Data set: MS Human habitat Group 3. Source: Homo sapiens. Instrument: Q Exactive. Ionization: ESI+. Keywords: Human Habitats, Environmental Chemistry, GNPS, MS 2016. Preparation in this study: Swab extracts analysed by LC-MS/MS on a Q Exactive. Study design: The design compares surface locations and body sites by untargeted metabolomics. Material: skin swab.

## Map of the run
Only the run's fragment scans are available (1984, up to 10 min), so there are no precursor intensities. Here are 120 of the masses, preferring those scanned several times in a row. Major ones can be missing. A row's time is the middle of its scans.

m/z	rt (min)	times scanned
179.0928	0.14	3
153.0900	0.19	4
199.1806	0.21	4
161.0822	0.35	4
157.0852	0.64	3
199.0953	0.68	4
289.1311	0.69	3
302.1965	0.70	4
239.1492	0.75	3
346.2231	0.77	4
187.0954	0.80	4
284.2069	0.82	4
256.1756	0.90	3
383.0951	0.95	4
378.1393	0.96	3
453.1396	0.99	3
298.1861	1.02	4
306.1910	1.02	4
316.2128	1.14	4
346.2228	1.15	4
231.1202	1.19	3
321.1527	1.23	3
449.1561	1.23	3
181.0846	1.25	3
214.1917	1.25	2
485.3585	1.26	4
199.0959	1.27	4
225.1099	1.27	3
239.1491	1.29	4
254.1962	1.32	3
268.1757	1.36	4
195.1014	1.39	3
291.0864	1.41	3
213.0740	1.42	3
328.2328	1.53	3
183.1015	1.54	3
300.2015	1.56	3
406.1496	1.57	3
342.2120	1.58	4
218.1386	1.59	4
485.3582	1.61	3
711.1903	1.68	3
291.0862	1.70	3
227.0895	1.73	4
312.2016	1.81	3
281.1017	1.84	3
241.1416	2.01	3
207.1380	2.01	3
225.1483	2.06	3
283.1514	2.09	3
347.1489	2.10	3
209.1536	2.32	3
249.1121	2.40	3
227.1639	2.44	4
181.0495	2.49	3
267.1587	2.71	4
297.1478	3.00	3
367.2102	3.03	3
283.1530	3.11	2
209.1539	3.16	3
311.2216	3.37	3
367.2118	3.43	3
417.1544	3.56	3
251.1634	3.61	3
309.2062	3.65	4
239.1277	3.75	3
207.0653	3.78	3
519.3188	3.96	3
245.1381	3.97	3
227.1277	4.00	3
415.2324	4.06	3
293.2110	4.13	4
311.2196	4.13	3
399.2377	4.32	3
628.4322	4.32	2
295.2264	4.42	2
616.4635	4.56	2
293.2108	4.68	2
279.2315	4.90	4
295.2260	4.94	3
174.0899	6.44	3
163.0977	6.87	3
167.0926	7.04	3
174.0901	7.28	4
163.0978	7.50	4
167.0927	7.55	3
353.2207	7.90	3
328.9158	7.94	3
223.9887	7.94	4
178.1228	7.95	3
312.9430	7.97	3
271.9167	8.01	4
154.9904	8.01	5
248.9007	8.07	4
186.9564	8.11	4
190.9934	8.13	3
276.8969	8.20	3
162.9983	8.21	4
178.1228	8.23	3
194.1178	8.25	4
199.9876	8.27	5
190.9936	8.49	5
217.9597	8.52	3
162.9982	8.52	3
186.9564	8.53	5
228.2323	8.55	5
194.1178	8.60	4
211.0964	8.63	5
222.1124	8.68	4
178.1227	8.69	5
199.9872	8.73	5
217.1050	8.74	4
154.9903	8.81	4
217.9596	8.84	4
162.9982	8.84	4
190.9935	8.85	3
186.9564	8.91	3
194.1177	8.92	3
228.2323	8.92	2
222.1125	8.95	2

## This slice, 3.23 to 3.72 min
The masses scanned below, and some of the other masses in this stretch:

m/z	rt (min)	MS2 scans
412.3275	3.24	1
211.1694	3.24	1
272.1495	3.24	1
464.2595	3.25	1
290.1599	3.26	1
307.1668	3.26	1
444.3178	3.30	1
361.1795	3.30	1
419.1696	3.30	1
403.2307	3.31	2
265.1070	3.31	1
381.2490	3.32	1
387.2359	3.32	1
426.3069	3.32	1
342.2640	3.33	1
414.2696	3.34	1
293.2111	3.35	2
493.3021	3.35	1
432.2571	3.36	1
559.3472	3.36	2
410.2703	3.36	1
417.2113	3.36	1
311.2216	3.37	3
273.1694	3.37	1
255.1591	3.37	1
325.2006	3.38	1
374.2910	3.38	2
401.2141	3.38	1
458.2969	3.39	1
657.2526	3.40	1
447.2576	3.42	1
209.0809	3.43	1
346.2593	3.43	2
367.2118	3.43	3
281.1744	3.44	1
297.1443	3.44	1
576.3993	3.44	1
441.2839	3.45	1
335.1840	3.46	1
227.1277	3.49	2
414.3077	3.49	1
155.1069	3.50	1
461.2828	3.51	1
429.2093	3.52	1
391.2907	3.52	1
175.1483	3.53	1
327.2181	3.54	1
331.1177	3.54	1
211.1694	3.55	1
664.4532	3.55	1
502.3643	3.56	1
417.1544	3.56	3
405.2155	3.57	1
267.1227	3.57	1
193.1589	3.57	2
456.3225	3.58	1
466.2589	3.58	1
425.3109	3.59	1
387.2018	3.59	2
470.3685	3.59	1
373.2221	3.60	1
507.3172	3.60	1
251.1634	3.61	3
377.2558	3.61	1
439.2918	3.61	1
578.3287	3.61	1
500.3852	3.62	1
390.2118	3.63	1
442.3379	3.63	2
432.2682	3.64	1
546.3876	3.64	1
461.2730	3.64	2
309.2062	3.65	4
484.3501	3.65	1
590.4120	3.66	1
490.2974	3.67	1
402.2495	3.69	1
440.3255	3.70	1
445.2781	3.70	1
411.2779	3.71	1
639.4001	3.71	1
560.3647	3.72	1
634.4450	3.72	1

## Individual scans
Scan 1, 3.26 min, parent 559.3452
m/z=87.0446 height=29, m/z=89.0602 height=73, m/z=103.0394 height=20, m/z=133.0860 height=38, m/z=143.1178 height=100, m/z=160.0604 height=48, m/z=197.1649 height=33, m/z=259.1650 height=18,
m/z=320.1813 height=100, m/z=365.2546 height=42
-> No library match. No formula scored well. Low-mass fragments fit 103.0394 C4H7O3+, 89.0602 C4H9O2+, 87.0446 C4H7O2+.

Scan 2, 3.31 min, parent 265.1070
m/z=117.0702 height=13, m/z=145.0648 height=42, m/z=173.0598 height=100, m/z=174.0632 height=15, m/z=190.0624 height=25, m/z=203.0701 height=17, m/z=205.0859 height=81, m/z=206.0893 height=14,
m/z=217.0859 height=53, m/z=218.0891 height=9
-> Composition C14H17O5+; not identified further.
Fragment ions: 117.0702: C9H9+ loss of C5H8O5; 145.0648: C10H9O+ loss of C4H8O4; 173.0598: C11H9O2+ loss of C3H8O3; 190.0624: C11H10O3+•; 203.0701: C12H11O3+ loss of C2H6O2; 205.0859: C12H13O3+ loss of C2H4O2; 217.0859: C13H13O3+ loss of CH4O2

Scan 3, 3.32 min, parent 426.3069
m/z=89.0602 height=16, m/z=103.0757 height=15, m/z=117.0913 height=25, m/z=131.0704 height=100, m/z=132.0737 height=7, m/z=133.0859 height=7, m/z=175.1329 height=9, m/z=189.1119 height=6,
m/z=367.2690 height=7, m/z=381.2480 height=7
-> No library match. Candidate ion formulas, none certain: C20H44NO8+, score 0.40. Low-mass fragments fit 117.0913 C6H13O2+, 103.0757 C5H11O2+, 89.0602 C4H9O2+.

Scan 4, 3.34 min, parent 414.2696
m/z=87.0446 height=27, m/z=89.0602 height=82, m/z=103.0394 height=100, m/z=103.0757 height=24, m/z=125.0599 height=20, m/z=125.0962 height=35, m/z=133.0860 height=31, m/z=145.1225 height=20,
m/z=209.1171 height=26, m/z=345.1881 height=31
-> C18H40NO9+; most likely C18H36O9 as [M+NH4]+. No structure assigned. This scan alone may not settle the call.
Fragment ions: 87.0446: C4H7O2+; 89.0602: C4H9O2+; 103.0394: C4H7O3+; 103.0757: C5H11O2+; 125.0599: C7H9O2+; 145.1225: C8H17O2+; 209.1171: C12H17O3+
Possible structures for C18H36O9 [M+NH4]+ (probability): CCCCOCCOCCOCCOCCOCCOCCOCC(=O)O (42%); not listed (58%)

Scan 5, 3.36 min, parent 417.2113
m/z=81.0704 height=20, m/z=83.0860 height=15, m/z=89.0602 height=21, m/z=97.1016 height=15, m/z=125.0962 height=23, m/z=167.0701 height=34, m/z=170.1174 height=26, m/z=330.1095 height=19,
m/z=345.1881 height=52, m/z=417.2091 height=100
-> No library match. No formula scored well. Low-mass fragments fit 97.1016 C7H13+, 89.0602 C4H9O2+, 83.0860 C6H11+, 81.0704 C6H9+.

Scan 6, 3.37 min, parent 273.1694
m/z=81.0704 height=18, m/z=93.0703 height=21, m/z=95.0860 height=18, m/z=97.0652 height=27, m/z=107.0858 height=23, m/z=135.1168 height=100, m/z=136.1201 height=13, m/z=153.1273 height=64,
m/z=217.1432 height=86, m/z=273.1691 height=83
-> Composition C14H25O5+; not identified further.
Fragment ions: 81.0704: C6H9+ loss of C8H16O5; 93.0703: C7H9+ loss of C7H16O5; 95.0860: C7H11+ loss of C7H14O5; 97.0652: C6H9O+ loss of C8H16O4; 107.0858: C8H11+ loss of C6H14O5; 135.1168: C10H15+ loss of C4H10O5; 153.1273: C10H17O+ loss of C4H8O4; 217.1432: C11H21O4+ loss of C3H4O; 273.1691: C14H25O5+ precursor

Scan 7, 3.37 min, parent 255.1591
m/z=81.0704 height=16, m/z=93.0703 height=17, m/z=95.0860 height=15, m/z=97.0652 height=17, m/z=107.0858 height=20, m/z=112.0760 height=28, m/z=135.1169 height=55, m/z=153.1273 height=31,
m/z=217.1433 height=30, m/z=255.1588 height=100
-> Composition C14H23O4+; not identified further.
Fragment ions: 81.0704: C6H9+ loss of C8H14O4; 93.0703: C7H9+ loss of C7H14O4; 95.0860: C7H11+ loss of C7H12O4; 97.0652: C6H9O+ loss of C8H14O3; 107.0858: C8H11+ loss of C6H12O4; 135.1169: C10H15+ loss of C4H8O4; 153.1273: C10H17O+ loss of C4H6O3; 217.1433: C11H21O4+ loss of C3H2; 255.1588: C14H23O4+ precursor

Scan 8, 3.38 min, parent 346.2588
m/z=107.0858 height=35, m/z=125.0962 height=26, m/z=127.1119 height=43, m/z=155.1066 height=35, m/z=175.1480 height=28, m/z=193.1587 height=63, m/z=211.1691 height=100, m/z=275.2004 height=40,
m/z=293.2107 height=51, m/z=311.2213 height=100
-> C18H36NO5+; most likely C18H32O5 as [M+NH4]+. No structure assigned.
Fragment ions: 107.0858: C8H11+; 127.1119: C8H15O+; 155.1066: C9H15O2+ loss of C9H21NO3; 175.1480: C13H19+; 211.1691: C13H23O2+ loss of C5H13NO3; 275.2004: C18H27O2+; 293.2107: C18H29O3+ loss of 2 H2O + NH3; 311.2213: C18H31O4+ loss of H2O + NH3

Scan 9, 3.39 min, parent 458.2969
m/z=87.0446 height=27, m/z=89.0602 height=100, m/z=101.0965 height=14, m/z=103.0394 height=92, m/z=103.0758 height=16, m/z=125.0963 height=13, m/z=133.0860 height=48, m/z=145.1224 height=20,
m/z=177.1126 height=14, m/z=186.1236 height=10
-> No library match. Candidate ion formulas, none certain: C20H44NO10+, score 0.44. Low-mass fragments fit 103.0758 C5H11O2+, 103.0394 C4H7O3+, 101.0965 C6H13O+, 89.0602 C4H9O2+, 87.0446 C4H7O2+.

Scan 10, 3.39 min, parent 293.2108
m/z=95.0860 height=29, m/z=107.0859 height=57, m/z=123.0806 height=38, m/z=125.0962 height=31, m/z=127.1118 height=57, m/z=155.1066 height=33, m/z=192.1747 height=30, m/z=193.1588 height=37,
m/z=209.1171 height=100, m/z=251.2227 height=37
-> Appears at about the same time as scan 8, and together they fit one molecule, C18H32O5, as [M+NH4]+ there and [M+H-2H2O]+ here. The ion is then C18H29O3+.
Fragment ions: 95.0860: C7H11+ loss of C11H18O3; 107.0859: C8H11+ loss of C10H18O3; 123.0806: C8H11O+ loss of C10H18O2; 127.1118: C8H15O+ loss of C10H14O2; 155.1066: C9H15O2+ loss of C9H14O; 193.1588: C13H21O+ loss of C5H8O2; 209.1171: C12H17O3+ loss of C6H12

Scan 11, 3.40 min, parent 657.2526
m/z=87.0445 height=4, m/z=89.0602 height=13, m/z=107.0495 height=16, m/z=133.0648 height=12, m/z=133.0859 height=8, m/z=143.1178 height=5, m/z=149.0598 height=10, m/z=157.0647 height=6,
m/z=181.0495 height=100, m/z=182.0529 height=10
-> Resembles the [M+H]+ spectrum of a known compound (O=C(CCc1ccc(O)cc1)CC(CCc1ccc(O)cc1)OC1OC(COC(=O)C=Cc2ccc(O)cc2)C(O)C(O)C1O, m/z 623.2487); the precursor differs by +H2O2. Likely C34H40O13, observed as [M+H]+. Reads as two hydroxyls across a double bond. The formula is firmer than the structure.
Fragment ions: 107.0495: C7H7O+; 133.0648: C9H9O+; 149.0598: C9H9O2+; 157.0647: C11H9O+; 181.0495: C9H9O4+

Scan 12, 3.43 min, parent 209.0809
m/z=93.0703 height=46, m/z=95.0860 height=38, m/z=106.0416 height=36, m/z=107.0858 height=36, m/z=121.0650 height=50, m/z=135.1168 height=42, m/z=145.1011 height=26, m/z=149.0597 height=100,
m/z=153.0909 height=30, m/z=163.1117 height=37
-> Composition C11H13O4+; not identified further.
Fragment ions: 93.0703: C7H9+ loss of C4H4O4; 95.0860: C7H11+ loss of C4H2O4; 106.0416: C7H6O+•; 107.0858: C8H11+ loss of C3H2O4; 121.0650: C8H9O+ loss of C3H4O3; 149.0597: C9H9O2+ loss of C2H4O2; 153.0909: C9H13O2+ loss of C2O2

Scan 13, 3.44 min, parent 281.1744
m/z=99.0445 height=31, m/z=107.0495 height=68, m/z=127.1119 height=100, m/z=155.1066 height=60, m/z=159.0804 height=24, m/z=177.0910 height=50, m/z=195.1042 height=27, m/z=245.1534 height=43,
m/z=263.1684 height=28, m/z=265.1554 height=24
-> C16H25O4+; most likely C16H24O4 as [M+H]+. No structure assigned.
Fragment ions: 99.0445: C5H7O2+ loss of C11H18O2; 107.0495: C7H7O+ loss of C9H18O3; 127.1119: C8H15O+ loss of C8H10O3; 155.1066: C9H15O2+ loss of C7H10O2; 177.0910: C11H13O2+ loss of C5H12O2; 245.1534: C16H21O2+ loss of 2 H2O

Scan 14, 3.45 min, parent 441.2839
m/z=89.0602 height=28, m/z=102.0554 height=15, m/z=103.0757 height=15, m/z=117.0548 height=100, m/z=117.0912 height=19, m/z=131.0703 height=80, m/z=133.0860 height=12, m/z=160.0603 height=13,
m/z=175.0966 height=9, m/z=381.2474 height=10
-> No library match. No formula scored well. Low-mass fragments fit 117.0912 C6H13O2+, 117.0548 C5H9O3+, 103.0757 C5H11O2+, 102.0554 C4H8NO2+, 89.0602 C4H9O2+.

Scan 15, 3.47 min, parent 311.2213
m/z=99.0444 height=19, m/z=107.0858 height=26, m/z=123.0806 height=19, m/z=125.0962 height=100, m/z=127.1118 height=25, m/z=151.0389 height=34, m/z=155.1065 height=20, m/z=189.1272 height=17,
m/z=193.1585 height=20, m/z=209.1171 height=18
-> Elutes with scan 8, and the two masses fit one molecule, C18H32O5, as [M+NH4]+ there and [M+H-H2O]+ here. That would make the ion C18H31O4+.
Fragment ions: 99.0444: C5H7O2+; 107.0858: C8H11+; 123.0806: C8H11O+ loss of C10H20O3; 127.1118: C8H15O+ loss of C10H16O3; 151.0389: C8H7O3+; 155.1065: C9H15O2+ loss of C9H16O2; 193.1585: C13H21O+ loss of C5H10O3; 209.1171: C12H17O3+ loss of C6H14O

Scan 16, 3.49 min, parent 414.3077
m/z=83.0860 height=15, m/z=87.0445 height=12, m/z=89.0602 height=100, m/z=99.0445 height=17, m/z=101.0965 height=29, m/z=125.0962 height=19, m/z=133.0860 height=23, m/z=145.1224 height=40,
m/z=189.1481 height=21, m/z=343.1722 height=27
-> C19H44NO8+; most likely C19H40O8 as [M+NH4]+. No structure assigned. Likely class: Organooxygen compounds.
Fragment ions: 83.0860: C6H11+; 87.0445: C4H7O2+; 89.0602: C4H9O2+; 99.0445: C5H7O2+; 101.0965: C6H13O+; 145.1224: C8H17O2+; 189.1481: C10H21O3+
Possible structures for C19H40O8 [M+NH4]+ (probability): CCCCOCCOCCOCCOCCOCCOCCOCCOC (10%); not listed (90%)

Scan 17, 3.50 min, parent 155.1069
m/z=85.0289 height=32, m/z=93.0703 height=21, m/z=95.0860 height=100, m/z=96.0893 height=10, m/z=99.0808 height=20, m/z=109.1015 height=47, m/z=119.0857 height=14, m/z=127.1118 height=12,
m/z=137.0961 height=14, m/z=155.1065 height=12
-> Composition C9H15O2+; not identified further.
Fragment ions: 85.0289: C4H5O2+ loss of C5H10; 93.0703: C7H9+ loss of C2H6O2; 95.0860: C7H11+ loss of C2H4O2; 99.0808: C6H11O+ loss of C3H4O; 109.1015: C8H13+ loss of CH2O2; 119.0857: C9H11+ loss of 2 H2O; 127.1118: C8H15O+ loss of CO; 137.0961: C9H13O+ loss of H2O; 155.1065: C9H15O2+ precursor

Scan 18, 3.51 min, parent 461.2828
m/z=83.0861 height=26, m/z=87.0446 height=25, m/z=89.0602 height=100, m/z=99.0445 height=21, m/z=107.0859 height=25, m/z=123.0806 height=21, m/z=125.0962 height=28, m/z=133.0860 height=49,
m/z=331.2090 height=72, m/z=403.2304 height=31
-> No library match. No formula scored well. Low-mass fragments fit 123.0806 C8H11O+, 107.0859 C8H11+, 99.0445 C5H7O2+, 89.0602 C4H9O2+, 87.0446 C4H7O2+, 83.0861 C6H11+.

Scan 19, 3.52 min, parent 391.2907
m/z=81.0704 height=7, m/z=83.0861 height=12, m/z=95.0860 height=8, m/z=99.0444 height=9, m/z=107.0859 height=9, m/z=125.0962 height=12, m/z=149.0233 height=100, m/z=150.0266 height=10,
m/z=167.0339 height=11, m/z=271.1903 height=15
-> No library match. No formula scored well. Low-mass fragments fit 107.0859 C8H11+, 99.0444 C5H7O2+, 95.0860 C7H11+, 83.0861 C6H11+, 81.0704 C6H9+.

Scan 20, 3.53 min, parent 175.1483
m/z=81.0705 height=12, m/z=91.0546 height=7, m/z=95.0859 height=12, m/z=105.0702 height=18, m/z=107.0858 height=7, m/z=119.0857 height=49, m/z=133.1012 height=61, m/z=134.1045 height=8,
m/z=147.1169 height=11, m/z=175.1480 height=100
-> Composition C13H19+; not identified further.
Fragment ions: 81.0705: C6H9+ loss of C7H10; 91.0546: C7H7+ loss of C6H12; 95.0859: C7H11+ loss of C6H8; 105.0702: C8H9+ loss of C5H10; 107.0858: C8H11+ loss of C5H8; 119.0857: C9H11+ loss of C4H8; 147.1169: C11H15+ loss of C2H4; 175.1480: C13H19+ precursor
Possible structures for C13H20O [M+H-H2O]+ (probability): 2,5,5-trimethyl-1,3,6,7-tetrahydronaphthalen-2-ol, CC1(O)CC=C2C(=CCCC2(C)C)C1 (12%); CC1=CC2=CC(O)CC(C)(C)C2CC1 (in silico) (3%); not listed (85%)

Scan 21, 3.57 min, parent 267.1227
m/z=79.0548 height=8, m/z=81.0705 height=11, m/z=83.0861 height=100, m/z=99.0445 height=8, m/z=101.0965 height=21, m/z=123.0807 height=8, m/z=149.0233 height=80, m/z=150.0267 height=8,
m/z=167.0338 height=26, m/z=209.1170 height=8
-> C14H19O5+; most likely C14H18O5 as [M+H]+. No structure assigned.
Fragment ions: 79.0548: C6H7+ loss of C8H12O5; 81.0705: C6H9+ loss of C8H10O5; 83.0861: C6H11+ loss of C8H8O5; 99.0445: C5H7O2+ loss of C9H12O3; 101.0965: C6H13O+ loss of C8H6O4; 123.0807: C8H11O+ loss of C6H8O4; 149.0233: C8H5O3+ loss of C6H14O2; 167.0338: C8H7O4+ loss of C6H12O; 209.1170: C12H17O3+ loss of C2H2O2

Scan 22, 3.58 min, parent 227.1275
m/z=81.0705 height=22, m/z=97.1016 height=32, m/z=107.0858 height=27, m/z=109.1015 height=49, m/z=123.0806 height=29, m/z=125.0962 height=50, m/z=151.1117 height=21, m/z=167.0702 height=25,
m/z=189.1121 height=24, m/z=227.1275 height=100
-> Composition C12H19O4+; not identified further.
Fragment ions: 81.0705: C6H9+ loss of C6H10O4; 97.1016: C7H13+ loss of C5H6O4; 107.0858: C8H11+ loss of C4H8O4; 109.1015: C8H13+ loss of C4H6O4; 123.0806: C8H11O+ loss of C4H8O3; 151.1117: C10H15O+ loss of C2H4O3; 167.0702: C9H11O3+ loss of C3H8O; 189.1121: C9H17O4+ loss of C3H2; 227.1275: C12H19O4+ precursor

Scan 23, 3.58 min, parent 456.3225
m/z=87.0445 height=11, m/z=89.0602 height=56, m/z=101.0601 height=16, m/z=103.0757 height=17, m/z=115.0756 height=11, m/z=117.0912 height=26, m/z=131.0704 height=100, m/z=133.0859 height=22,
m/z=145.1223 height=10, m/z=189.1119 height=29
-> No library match. No formula scored well. Low-mass fragments fit 117.0912 C6H13O2+, 115.0756 C6H11O2+, 103.0757 C5H11O2+, 101.0601 C5H9O2+, 89.0602 C4H9O2+, 87.0445 C4H7O2+.

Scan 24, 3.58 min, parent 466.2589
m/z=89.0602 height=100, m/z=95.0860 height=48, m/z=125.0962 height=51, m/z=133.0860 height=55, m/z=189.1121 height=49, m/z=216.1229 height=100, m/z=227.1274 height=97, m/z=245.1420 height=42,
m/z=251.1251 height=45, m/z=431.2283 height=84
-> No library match. No formula scored well. Low-mass fragments fit 95.0860 C7H11+, 89.0602 C4H9O2+.

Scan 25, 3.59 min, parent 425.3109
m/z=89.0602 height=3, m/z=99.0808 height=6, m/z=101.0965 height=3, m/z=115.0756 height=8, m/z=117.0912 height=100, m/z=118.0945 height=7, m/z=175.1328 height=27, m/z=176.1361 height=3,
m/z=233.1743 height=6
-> [M+H]+ of C21H44O8; probably PPG (7), CC(O)COC(C)COC(C)COC(C)COC(C)COC(C)COC(C)CO or a near isomer. Likely class: Organooxygen compounds.
Fragment ions: 99.0808: C6H11O+; 115.0756: C6H11O2+; 117.0912: C6H13O2+; 175.1328: C9H19O3+; 233.1743: C12H25O4+ loss of C9H20O4
Possible structures for C21H44O8 [M+H]+ (probability): PPG (7), CC(O)COC(C)COC(C)COC(C)COC(C)COC(C)COC(C)CO (34%); OCCCOCCCOCCCOCCCOCCCOCCCOCCCO (5%); CC(O)COCC(C)OCC(C)OCC(C)OCC(C)OCC(C)OCC(C)O (4%); not listed (57%)

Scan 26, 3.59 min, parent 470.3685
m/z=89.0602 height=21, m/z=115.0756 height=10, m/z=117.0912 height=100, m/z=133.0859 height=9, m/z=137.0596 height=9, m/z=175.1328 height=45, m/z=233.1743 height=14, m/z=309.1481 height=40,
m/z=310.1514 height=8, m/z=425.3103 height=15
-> C23H52NO8+; most likely C23H48O8 as [M+NH4]+. No structure assigned.
Fragment ions: 89.0602: C4H9O2+; 115.0756: C6H11O2+; 117.0912: C6H13O2+; 137.0596: C8H9O2+; 175.1328: C9H19O3+; 233.1743: C12H25O4+; 425.3103: C21H45O8+ loss of C2H7N
Possible structures for C23H48O8 [M+NH4]+ (probability): CCOCC(C)OCC(C)OCC(C)OCC(C)OCC(C)OCC(C)OCC(C)O (37%); CCOC(C)COC(C)COC(C)COC(C)COC(C)COC(C)COC(C)CO (9%); not listed (54%)

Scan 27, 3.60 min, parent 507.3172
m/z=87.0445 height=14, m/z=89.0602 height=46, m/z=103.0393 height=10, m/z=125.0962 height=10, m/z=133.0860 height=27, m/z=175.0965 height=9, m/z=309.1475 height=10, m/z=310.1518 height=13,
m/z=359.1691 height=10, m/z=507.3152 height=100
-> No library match. Candidate ion formulas, none certain: C26H43N4O6+, score 0.09. Low-mass fragments fit 103.0393 C4H7O3+, 89.0602 C4H9O2+, 87.0445 C4H7O2+.

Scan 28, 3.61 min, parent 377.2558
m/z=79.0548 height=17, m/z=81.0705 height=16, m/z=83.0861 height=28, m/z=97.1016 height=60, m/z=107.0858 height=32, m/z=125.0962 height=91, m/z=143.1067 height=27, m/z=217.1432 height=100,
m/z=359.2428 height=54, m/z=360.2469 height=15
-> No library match. Candidate ion formulas, none certain: C20H33N4O3+, score 0.48. Low-mass fragments fit 107.0858 C8H11+, 97.1016 C7H13+, 83.0861 C6H11+, 81.0705 C6H9+, 79.0548 C6H7+.

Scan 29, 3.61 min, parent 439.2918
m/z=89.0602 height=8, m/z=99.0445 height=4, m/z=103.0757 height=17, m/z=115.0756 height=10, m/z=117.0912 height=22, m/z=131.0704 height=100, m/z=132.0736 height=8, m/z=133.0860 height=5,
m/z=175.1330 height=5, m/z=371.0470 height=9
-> Ion formula probably C21H43O9+.
Fragment ions: 89.0602: C4H9O2+; 99.0445: C5H7O2+; 103.0757: C5H11O2+; 115.0756: C6H11O2+; 117.0912: C6H13O2+; 131.0704: C6H11O3+; 175.1330: C9H19O3+
Possible structures for C21H42O9 [M+H]+ (probability): CC(O)COC(C)COC(C)COC(C)COC(C)COC(C)COC(C)C(=O)O (in silico) (13%); not listed (87%)

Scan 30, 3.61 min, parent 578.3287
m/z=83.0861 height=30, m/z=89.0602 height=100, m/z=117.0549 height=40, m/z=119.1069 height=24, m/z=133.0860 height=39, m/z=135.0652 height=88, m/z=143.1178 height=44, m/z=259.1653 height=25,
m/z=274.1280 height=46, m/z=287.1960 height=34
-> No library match. No formula scored well. Low-mass fragments fit 119.1069 C6H15O2+, 117.0549 C5H9O3+, 89.0602 C4H9O2+, 83.0861 C6H11+.

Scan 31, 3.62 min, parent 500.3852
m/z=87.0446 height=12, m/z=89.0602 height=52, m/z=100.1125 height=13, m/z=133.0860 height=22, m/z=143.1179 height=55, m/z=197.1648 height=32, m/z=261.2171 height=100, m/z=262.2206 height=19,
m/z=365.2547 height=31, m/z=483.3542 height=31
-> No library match. No formula scored well. Low-mass fragments fit 100.1125 C6H14N+, 89.0602 C4H9O2+, 87.0446 C4H7O2+.

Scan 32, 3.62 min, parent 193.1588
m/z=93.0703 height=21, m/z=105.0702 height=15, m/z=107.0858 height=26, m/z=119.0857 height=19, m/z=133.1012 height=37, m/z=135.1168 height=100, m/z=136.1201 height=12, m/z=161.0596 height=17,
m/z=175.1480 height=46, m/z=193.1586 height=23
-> C13H21O+; most likely C13H20O as [M+H]+. No structure assigned.
Fragment ions: 93.0703: C7H9+ loss of C6H12O; 105.0702: C8H9+ loss of C5H12O; 107.0858: C8H11+ loss of C5H10O; 119.0857: C9H11+ loss of C4H10O; 135.1168: C10H15+ loss of C3H6O; 175.1480: C13H19+ loss of H2O; 193.1586: C13H21O+ precursor
Possible structures for C13H20O [M+H]+ (probability): Ionone, CC(=O)C=CC1C(C)=CCCC1(C)C (10%); 1-(3-methyl-6-prop-1-en-2-ylcyclohex-2-en-1-yl)propan-2-one, C=C(C)C1CCC(C)=CC1CC(C)=O (5%); pseudoionone, CC(=O)C=CC=C(C)CCC=C(C)C (4%); not listed (81%)

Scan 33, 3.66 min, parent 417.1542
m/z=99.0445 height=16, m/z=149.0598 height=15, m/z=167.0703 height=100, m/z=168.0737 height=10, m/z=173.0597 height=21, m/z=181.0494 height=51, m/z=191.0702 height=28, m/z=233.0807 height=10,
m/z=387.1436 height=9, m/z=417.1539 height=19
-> C22H25O8+; most likely C22H24O8 as [M+H]+. No structure assigned.
Fragment ions: 99.0445: C5H7O2+; 149.0598: C9H9O2+; 167.0703: C9H11O3+; 173.0597: C11H9O2+; 181.0494: C9H9O4+; 191.0702: C11H11O3+; 233.0807: C13H13O4+ loss of C9H12O4; 387.1436: C21H23O7+ loss of CH2O; 417.1539: C22H25O8+ precursor
Possible structures (probability): COc1cc(C2OCC3C(c4cc(OC)c5c(c4)OCO5)OCC23)cc(OC)c1O as [M+H]+ (7%); COc1cc(C2OCC3C(c4cc(OC)c(O)c(OC)c4)OCC23)cc(C=O)c1O as [M+H]+ (4%); Ciwujiatone, COc1cc(C(=O)C2COC(c3cc(OC)c(O)c(OC)c3)C2CO)cc(OC)c1O as [M+H-H2O]+ (4%); 1-Acetoxypinoresinol, COc1cc(C2OCC3(OC(C)=O)C(c4ccc(O)c(OC)c4)OCC23)ccc1O as [M+H]+ (4%); not listed (81%)

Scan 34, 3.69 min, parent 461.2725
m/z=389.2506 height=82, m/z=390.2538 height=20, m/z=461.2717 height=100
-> [M+Na]+ of C21H42O9; a weak lead is CCCCCCOCCOCCOCCOCCOCCOCCOCCC(=O)O or something close to it. Likely class: Carboxylic acids and derivatives.
Fragment ions: 389.2506: C18H38NaO7+ loss of C3H4O2; 461.2717: C21H42NaO9+ precursor
Possible structures for C21H42O9 [M+Na]+ (probability): CCCCCCOCCOCCOCCOCCOCCOCCOCCC(=O)O (38%); CC(O)COC(C)COC(C)COC(C)COC(C)COC(C)COCCC(=O)O (17%); CC(O)COC(C)COC(C)COC(C)COC(C)COC(C)COC(C)C(=O)O (in silico) (3%); not listed (42%)

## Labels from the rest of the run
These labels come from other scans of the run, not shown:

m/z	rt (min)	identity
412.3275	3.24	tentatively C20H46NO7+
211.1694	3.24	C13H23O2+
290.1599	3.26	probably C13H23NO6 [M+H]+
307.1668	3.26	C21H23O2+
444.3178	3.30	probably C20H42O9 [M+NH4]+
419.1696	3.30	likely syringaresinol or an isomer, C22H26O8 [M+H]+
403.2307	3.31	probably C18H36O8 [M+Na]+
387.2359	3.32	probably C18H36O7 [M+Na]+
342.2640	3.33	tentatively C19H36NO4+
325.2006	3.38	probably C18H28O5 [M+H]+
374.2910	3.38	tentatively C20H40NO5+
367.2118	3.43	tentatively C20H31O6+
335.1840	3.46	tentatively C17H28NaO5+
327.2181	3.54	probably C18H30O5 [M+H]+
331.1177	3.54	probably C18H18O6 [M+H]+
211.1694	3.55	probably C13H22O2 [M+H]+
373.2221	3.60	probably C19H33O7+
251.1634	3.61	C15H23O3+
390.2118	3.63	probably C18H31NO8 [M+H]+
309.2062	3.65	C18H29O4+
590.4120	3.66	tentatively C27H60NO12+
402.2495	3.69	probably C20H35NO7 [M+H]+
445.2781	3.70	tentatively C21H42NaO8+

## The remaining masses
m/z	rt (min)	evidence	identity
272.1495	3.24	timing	probably [M+H-H2O]+ of the molecule that gives 290.1599 (C13H23NO6)
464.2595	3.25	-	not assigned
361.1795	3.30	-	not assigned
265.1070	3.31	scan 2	C14H17O5+
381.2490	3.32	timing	probably [M+H]+ of the molecule that gives 403.2307 (C18H36O8)
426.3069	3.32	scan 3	not assigned
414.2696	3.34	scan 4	probably C18H36O9 [M+NH4]+
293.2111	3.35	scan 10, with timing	probably [M+H-2H2O]+ of the molecule that gives 346.2593 (C18H32O5)
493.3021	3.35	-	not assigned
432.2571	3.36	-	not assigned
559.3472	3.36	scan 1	not assigned
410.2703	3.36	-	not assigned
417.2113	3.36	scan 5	not assigned
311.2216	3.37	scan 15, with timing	probably [M+H-H2O]+ of the molecule that gives 346.2593 (C18H32O5)
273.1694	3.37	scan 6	C14H25O5+
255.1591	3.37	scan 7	C14H23O4+
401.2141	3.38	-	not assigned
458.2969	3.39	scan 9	not assigned
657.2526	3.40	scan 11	probably C34H40O13 [M+H]+
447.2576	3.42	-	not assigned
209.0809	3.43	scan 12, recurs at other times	C11H13O4+ (perhaps background, or a peak's tail)
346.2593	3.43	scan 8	probably C18H32O5 [M+NH4]+
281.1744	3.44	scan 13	probably C16H24O4 [M+H]+
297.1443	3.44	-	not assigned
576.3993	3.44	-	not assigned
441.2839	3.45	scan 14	not assigned
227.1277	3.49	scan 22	C12H19O4+
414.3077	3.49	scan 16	probably C19H40O8 [M+NH4]+
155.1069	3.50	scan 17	C9H15O2+
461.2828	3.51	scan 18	not assigned
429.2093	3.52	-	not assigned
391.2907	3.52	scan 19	not assigned
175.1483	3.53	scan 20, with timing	probably [M+H-2H2O]+ of the molecule that gives 211.1694 (C13H22O2)
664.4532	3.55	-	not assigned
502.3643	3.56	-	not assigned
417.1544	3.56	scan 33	probably C22H24O8 [M+H]+
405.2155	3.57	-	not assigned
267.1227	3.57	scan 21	probably C14H18O5 [M+H]+
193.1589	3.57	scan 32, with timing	probably [M+H-H2O]+ of the molecule that gives 211.1694 (C13H22O2)
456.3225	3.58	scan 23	not assigned
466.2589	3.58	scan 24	not assigned
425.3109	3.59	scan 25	likely PPG (7) or an isomer, C21H44O8 [M+H]+, usually a lab contaminant
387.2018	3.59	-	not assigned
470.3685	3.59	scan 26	probably C23H48O8 [M+NH4]+
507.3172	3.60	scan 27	not assigned
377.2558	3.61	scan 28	not assigned
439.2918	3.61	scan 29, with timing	probably [M+H]+ of the molecule that gives 461.2730 (tentatively CCCCCCOCCOCCOCCOCCOCCOCCOCCC(=O)O or an isomer), usually a lab contaminant
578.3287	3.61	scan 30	not assigned
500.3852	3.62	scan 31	not assigned
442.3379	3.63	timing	probably [M+NH4]+ of the molecule that gives 425.3109 (likely PPG (7) or an isomer), usually a lab contaminant
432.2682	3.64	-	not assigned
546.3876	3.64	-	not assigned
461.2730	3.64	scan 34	tentatively CCCCCCOCCOCCOCCOCCOCCOCCOCCC(=O)O or an isomer, C21H42O9 [M+Na]+, usually a lab contaminant
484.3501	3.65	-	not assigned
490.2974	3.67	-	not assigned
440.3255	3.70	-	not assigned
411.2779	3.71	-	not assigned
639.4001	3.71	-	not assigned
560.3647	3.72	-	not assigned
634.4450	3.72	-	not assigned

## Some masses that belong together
- At 3.26 min, 2 masses probably come from one molecule, C13H23NO6: 290.1599 [M+H]+ and 272.1495 [M+H-H2O]+.
- At 3.31 min, 2 masses probably come from one molecule, C18H36O8: 403.2307 [M+Na]+ and 381.2490 [M+H]+.
- At 3.43 min, 3 masses probably come from one molecule, C18H32O5: 346.2593 [M+NH4]+, 311.2216 [M+H-H2O]+ and 293.2111 [M+H-2H2O]+.
- At 3.55 min, 3 masses probably come from one molecule, C13H22O2: 211.1694 [M+H]+, 193.1589 [M+H-H2O]+ and 175.1483 [M+H-2H2O]+.
- At 3.59 min, 2 masses probably come from one molecule, likely PPG (7) or an isomer (C21H44O8), usually a lab contaminant: 425.3109 [M+H]+ and 442.3379 [M+NH4]+.
- At 3.64 min, 2 masses probably come from one molecule, tentatively CCCCCCOCCOCCOCCOCCOCCOCCOCCC(=O)O or an isomer (C21H42O9), usually a lab contaminant: 461.2730 [M+Na]+ and 439.2918 [M+H]+.